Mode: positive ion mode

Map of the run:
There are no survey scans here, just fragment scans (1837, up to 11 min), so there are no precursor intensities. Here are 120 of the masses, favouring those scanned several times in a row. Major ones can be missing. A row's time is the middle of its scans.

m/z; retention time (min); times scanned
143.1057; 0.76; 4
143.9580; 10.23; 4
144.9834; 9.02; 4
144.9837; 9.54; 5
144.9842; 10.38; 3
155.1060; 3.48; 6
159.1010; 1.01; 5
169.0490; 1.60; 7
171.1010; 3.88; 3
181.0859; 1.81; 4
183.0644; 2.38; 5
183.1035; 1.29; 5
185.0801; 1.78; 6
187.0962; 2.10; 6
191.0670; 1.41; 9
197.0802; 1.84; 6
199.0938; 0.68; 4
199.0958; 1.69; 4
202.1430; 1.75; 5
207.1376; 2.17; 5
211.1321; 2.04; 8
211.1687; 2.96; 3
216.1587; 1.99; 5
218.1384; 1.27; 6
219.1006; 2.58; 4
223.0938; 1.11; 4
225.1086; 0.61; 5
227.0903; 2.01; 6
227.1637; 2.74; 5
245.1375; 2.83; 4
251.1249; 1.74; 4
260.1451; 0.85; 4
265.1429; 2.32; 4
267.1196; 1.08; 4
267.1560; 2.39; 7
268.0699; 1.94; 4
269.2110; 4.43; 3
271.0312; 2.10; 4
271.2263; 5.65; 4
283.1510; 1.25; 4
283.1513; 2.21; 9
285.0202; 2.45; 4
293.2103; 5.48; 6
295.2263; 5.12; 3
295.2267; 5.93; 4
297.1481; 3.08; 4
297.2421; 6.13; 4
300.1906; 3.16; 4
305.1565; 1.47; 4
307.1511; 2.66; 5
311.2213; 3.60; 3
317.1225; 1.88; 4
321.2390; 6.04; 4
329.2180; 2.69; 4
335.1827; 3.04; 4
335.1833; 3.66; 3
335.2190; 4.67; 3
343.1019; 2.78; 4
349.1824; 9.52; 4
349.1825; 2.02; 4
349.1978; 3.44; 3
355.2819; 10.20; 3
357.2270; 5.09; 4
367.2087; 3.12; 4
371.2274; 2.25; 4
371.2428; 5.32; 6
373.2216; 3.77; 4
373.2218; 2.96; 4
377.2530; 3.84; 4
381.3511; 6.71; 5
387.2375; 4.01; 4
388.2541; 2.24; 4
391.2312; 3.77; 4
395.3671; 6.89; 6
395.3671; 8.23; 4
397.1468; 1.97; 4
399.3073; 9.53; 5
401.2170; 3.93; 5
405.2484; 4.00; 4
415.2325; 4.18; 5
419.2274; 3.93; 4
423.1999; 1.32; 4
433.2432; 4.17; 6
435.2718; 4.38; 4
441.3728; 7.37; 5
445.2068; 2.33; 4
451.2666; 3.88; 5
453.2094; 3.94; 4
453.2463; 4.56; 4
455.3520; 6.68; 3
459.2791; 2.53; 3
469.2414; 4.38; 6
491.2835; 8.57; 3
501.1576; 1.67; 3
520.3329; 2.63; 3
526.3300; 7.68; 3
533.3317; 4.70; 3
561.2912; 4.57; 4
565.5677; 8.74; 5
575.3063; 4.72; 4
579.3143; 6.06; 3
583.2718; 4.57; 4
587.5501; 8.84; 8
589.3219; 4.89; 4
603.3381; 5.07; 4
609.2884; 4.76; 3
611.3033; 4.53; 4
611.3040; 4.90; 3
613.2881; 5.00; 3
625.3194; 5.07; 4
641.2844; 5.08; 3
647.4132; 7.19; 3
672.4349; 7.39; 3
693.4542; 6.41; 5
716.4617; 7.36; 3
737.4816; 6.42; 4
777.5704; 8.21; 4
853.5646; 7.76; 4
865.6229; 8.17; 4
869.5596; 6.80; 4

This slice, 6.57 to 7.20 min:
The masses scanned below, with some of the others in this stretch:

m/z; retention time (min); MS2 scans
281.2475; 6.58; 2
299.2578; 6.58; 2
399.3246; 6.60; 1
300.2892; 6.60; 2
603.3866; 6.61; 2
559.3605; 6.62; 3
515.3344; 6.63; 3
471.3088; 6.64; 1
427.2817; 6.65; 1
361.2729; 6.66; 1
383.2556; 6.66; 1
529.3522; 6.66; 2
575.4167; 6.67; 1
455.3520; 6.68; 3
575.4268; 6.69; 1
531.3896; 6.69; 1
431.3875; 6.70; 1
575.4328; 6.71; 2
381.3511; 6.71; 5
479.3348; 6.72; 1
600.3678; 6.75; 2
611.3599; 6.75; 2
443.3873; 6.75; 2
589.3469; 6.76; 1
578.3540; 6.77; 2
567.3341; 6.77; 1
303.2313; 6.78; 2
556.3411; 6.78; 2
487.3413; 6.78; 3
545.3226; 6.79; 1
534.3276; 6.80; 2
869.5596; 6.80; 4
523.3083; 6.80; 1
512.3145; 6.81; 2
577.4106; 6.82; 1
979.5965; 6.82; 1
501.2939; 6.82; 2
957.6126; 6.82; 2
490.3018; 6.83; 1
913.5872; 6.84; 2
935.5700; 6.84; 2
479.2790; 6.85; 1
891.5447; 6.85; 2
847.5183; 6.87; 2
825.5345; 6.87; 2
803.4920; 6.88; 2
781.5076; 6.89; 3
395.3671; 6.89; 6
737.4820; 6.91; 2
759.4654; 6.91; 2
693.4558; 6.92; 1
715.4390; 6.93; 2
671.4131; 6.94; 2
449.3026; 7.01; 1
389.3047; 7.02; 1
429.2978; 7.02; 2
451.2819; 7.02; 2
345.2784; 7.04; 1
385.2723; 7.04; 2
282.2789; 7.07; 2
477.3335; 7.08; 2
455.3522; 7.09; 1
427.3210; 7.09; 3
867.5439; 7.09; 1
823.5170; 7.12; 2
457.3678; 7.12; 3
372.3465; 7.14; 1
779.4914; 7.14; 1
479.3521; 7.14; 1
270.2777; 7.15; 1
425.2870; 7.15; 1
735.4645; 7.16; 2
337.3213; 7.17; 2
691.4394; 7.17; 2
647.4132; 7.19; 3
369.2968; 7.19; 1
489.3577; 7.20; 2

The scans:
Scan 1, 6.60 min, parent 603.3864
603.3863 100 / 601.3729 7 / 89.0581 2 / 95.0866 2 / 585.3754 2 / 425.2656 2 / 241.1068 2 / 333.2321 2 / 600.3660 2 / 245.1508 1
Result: Tentative composition C33H56NaO8+.

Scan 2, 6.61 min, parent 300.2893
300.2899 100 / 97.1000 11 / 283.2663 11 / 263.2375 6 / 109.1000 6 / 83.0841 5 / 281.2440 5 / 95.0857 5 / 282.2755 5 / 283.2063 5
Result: The ion is C18H38NO2+.

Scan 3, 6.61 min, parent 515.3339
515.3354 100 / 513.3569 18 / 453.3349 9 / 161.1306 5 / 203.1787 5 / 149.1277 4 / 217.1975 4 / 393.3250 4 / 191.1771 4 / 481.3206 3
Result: Tentative composition C29H48NaO6+.

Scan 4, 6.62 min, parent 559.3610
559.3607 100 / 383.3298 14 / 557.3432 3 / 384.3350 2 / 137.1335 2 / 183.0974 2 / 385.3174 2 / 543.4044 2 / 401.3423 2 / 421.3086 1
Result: Mass differences fit C6H8O6 to 383.3298.

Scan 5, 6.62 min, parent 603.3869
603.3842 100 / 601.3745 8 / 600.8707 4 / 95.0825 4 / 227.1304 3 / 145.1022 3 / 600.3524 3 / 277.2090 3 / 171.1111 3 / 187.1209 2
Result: Tentative composition C33H56NaO8+. This scan alone may not settle the call.

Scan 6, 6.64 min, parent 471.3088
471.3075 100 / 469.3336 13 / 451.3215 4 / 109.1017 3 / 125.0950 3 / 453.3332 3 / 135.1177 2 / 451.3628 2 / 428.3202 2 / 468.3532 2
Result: Small ions: 109.1017 C8H13+.

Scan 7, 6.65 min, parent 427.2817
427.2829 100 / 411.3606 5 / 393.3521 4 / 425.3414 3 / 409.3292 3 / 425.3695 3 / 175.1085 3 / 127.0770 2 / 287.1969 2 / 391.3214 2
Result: No annotation.

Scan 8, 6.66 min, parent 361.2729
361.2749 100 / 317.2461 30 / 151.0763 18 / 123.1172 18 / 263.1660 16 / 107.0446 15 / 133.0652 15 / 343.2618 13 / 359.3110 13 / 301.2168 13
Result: Tentative composition C23H37O3+.

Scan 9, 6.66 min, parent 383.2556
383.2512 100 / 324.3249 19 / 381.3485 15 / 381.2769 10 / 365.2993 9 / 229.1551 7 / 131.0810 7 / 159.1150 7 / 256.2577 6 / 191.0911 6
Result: Small ions: 131.0810 C5H11N2O2+.

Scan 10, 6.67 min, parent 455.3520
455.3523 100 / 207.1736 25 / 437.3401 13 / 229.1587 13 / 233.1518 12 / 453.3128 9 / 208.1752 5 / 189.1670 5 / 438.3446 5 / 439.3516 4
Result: The ion is C30H47O3+. Likely class: Prenol lipids.
Annotated peaks: 455.3523 C30H47O3+ (precursor) | 437.3401 C30H45O2+ | 229.1587 C16H21O+ | 207.1736 C14H23O+

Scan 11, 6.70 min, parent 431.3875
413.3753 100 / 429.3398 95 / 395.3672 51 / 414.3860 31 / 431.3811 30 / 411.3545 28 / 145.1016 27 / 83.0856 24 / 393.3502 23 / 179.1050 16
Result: The ion is C29H51O2+.

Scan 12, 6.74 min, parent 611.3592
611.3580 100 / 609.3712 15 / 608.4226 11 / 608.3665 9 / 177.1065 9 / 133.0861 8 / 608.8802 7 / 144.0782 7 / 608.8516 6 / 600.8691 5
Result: Small ions: 133.0861 C6H13O3+.

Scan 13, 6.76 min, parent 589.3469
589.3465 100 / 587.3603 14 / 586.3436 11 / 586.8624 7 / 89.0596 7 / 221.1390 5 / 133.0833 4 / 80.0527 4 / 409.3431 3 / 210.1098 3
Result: Small ions: 89.0596 C4H9O2+.

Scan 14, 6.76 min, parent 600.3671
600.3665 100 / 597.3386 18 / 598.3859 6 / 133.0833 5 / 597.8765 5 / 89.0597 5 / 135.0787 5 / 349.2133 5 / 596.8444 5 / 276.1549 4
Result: Small ions: 89.0597 C4H9O2+.

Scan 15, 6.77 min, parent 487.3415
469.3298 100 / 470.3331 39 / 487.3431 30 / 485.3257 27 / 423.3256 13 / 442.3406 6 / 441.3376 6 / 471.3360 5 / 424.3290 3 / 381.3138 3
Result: The ion is C30H47O5+.
Annotated peaks: 487.3431 C30H47O5+ (precursor) | 469.3298 C30H45O4+ | 441.3376 C29H45O3+ | 423.3256 C29H43O2+

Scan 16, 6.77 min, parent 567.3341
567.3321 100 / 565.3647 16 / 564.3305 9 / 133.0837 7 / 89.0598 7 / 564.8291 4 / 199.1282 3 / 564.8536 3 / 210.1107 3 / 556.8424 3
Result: Small ions: 89.0598 C4H9O2+.

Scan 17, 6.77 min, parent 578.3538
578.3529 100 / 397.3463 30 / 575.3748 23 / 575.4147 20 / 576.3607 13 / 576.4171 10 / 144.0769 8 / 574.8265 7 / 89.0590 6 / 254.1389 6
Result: Small ions: 89.0590 C4H9O2+.

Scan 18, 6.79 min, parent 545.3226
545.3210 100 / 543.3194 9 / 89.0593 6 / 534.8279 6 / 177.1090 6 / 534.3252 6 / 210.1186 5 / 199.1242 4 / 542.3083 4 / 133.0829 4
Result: Small ions: 89.0593 C4H9O2+.

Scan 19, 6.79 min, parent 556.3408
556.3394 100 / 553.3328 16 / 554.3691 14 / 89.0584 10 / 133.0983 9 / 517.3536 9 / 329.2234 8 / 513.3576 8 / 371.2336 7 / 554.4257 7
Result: No confident match or formula.

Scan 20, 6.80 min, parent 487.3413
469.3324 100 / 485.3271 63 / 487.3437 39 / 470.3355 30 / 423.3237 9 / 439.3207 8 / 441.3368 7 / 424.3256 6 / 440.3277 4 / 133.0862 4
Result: The ion is C30H47O5+.
Annotated peaks: 487.3437 C30H47O5+ (precursor) | 469.3324 C30H45O4+ | 441.3368 C29H45O3+ | 439.3207 C29H43O3+ | 423.3237 C29H43O2+

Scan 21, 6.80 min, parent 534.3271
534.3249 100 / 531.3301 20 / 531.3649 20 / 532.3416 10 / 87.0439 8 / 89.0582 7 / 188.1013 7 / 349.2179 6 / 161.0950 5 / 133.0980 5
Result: Small ions: 87.0439 C4H7O2+.

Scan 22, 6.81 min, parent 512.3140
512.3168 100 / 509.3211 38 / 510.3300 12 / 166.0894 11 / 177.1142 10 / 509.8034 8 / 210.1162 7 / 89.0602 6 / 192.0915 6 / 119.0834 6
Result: Small ions: 89.0602 C4H9O2+.

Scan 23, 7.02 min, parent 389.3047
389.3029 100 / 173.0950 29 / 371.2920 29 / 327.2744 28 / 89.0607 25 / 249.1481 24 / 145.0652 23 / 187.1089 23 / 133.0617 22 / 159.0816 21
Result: The ion is C25H41O3+.

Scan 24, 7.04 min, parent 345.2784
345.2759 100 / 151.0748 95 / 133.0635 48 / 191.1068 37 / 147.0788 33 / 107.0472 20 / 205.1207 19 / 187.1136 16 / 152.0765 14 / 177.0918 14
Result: No annotation.

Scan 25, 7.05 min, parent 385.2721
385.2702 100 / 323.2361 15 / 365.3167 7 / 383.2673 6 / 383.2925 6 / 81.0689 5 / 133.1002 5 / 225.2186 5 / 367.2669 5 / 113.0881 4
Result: Small ions: 133.1002 C10H13+.

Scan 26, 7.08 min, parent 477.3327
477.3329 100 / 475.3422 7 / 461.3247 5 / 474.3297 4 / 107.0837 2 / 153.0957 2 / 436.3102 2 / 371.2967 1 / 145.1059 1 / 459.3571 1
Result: Tentative composition C30H46NaO3+. This scan alone may not settle the call.

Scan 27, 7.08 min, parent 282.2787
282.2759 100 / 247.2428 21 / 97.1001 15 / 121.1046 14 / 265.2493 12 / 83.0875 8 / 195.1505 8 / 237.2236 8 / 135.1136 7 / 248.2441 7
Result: No confident match or formula.

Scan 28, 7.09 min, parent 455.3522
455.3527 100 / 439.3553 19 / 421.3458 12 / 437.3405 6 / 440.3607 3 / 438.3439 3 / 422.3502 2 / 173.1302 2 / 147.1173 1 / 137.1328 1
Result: The ion is C30H47O3+. This scan alone may not settle the call.

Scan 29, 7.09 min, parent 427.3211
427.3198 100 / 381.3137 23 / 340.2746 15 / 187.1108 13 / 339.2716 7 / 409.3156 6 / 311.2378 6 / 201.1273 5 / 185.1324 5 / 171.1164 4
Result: The ion is C28H43O3+.
Annotated peaks: 427.3198 C28H43O3+ (precursor) | 381.3137 C27H41O+ | 340.2746 C24H36O+• | 311.2378 C22H31O+ | 201.1273 C14H17O+ | 187.1108 C13H15O+ | 185.1324 C14H17+ | 171.1164 C13H15+

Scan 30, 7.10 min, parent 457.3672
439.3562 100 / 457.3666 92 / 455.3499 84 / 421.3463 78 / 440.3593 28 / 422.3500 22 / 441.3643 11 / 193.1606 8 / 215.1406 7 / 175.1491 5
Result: C30H49O3+; most likely C30H48O3 as [M+H]+. No structure assigned. This scan alone may not settle the call.
Structure candidates for C30H48O3 [M+H]+, most likely first: 0.19 Lucidadiol, CC(=CCCC(C)C1CCC2(C)C3=C(CCC12C)C1(C)CCC(O)C(C)(C)C1CC3=O)CO | 0.03 Bryogenin, CC(C)C(=O)CCC(C)C1CCC2(C)C3CC=C4C(CCC(O)C4(C)C)C3(C)C(=O)CC12C | 0.78 not listed
Annotated peaks: 457.3666 C30H49O3+ (precursor) | 439.3562 C30H47O2+ | 421.3463 C30H45O+

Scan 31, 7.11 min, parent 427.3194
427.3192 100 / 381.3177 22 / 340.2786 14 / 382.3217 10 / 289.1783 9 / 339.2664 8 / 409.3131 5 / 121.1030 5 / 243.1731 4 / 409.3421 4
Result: The ion is C28H43O3+. This scan alone may not settle the call.

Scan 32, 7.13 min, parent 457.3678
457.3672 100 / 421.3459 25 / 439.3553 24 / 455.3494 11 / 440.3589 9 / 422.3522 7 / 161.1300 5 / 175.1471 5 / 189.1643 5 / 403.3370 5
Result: The ion is C30H49O3+.
Annotated peaks: 457.3672 C30H49O3+ (precursor) | 439.3553 C30H47O2+ | 421.3459 C30H45O+ | 403.3370 C30H43+ | 189.1643 C14H21+ | 175.1471 C13H19+

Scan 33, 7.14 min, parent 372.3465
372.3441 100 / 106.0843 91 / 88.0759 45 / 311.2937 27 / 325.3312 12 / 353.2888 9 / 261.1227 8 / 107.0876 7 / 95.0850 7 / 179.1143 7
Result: Small ions: 95.0850 C7H11+, 88.0759 C4H10NO+.

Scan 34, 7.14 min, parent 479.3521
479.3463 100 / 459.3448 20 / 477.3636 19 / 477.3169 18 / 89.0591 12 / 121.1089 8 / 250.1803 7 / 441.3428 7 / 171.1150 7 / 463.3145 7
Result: The ion is C30H48NaO3+. Another ion of the same compound would help confirm this.

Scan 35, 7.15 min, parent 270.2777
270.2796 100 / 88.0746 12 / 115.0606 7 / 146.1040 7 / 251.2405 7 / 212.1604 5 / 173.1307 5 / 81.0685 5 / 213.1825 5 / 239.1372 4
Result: Tentative composition C17H36NO+. This scan alone may not settle the call.

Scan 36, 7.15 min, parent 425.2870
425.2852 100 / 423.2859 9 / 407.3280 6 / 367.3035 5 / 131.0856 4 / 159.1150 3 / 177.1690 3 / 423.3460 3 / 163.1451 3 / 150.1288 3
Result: Small ions: 131.0856 C10H11+.

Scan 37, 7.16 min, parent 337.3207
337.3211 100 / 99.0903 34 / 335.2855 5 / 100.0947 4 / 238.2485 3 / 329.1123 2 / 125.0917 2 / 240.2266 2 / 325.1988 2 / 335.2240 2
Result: Tentative composition C21H41N2O+. This scan alone may not settle the call.

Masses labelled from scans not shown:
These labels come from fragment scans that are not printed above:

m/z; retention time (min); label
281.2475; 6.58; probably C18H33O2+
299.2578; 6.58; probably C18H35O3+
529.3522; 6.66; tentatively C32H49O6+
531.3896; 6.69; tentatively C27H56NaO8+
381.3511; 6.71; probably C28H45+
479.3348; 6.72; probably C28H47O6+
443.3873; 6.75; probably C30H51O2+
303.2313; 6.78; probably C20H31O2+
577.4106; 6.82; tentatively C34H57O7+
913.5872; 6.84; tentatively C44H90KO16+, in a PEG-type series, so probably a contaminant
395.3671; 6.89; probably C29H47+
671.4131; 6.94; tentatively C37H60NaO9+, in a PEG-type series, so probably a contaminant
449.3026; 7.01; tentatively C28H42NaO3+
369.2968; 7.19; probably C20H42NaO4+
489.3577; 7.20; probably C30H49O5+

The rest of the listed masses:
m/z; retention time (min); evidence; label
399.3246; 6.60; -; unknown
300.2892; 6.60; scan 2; probably C18H38NO2+
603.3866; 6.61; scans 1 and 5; tentatively C33H56NaO8+, in a PEG-type series, so probably a contaminant
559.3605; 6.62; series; probably an ethoxylated polymer, in a series with steps of C2H4O
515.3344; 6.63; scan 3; tentatively C29H48NaO6+, in a PEG-type series, so probably a contaminant
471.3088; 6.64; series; probably an ethoxylated polymer, in a series with steps of C2H4O
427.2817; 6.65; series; probably an ethoxylated polymer, in a series with steps of C2H4O
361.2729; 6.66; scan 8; tentatively C23H37O3+
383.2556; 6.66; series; probably an ethoxylated polymer, in a series with steps of C2H4O
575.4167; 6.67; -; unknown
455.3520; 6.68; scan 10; C30H47O3+
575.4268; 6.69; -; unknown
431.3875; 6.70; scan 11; probably C29H51O2+
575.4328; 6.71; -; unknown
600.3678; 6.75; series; probably an ethoxylated polymer, in a series with steps of C2H4O
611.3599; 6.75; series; probably an ethoxylated polymer, in a series with steps of C2H4O
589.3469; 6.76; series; probably an ethoxylated polymer, in a series with steps of C2H4O
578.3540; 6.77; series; probably an ethoxylated polymer, in a series with steps of C2H4O
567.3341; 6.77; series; probably an ethoxylated polymer, in a series with steps of C2H4O
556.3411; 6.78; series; probably an ethoxylated polymer, in a series with steps of C2H4O
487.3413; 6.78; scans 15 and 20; C30H47O5+
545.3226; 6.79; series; probably an ethoxylated polymer, in a series with steps of C2H4O
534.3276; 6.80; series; probably an ethoxylated polymer, in a series with steps of C2H4O
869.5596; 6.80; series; probably an ethoxylated polymer, in a series with steps of C2H4O
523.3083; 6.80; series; probably an ethoxylated polymer, in a series with steps of C2H4O
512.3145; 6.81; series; probably an ethoxylated polymer, in a series with steps of C2H4O
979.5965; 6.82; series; probably an ethoxylated polymer, in a series with steps of C2H4O
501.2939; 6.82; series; probably an ethoxylated polymer, in a series with steps of C2H4O
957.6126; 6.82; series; probably an ethoxylated polymer, in a series with steps of C2H4O
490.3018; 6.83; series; probably an ethoxylated polymer, in a series with steps of C2H4O
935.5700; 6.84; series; probably an ethoxylated polymer, in a series with steps of C2H4O
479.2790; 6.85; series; probably an ethoxylated polymer, in a series with steps of C2H4O
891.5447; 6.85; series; probably an ethoxylated polymer, in a series with steps of C2H4O
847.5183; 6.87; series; probably an ethoxylated polymer, in a series with steps of C2H4O
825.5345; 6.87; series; probably an ethoxylated polymer, in a series with steps of C2H4O
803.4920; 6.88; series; probably an ethoxylated polymer, in a series with steps of C2H4O
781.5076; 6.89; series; probably an ethoxylated polymer, in a series with steps of C2H4O
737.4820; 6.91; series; probably an ethoxylated polymer, in a series with steps of C2H4O
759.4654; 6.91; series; probably an ethoxylated polymer, in a series with steps of C2H4O
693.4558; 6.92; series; probably an ethoxylated polymer, in a series with steps of C2H4O
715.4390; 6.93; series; probably an ethoxylated polymer, in a series with steps of C2H4O
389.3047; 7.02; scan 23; probably C25H41O3+
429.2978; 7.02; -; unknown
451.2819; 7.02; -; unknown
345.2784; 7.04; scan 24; unknown
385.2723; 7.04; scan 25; unknown
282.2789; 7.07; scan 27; unknown
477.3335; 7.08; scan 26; tentatively C30H46NaO3+
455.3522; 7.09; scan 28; probably C30H47O3+
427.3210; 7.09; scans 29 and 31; C28H43O3+
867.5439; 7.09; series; probably an ethoxylated polymer, in a series with steps of C2H4O
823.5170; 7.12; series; probably an ethoxylated polymer, in a series with steps of C2H4O
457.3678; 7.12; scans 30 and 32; probably C30H48O3 [M+H]+
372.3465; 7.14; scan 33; unknown
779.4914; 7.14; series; probably an ethoxylated polymer, in a series with steps of C2H4O
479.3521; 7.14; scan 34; probably C30H48NaO3+
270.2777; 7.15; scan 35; tentatively C17H36NO+
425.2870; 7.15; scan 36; unknown
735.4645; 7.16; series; probably an ethoxylated polymer, in a series with steps of C2H4O
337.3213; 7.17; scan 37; tentatively C21H41N2O+
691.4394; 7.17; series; probably an ethoxylated polymer, in a series with steps of C2H4O
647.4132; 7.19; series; probably an ethoxylated polymer, in a series with steps of C2H4O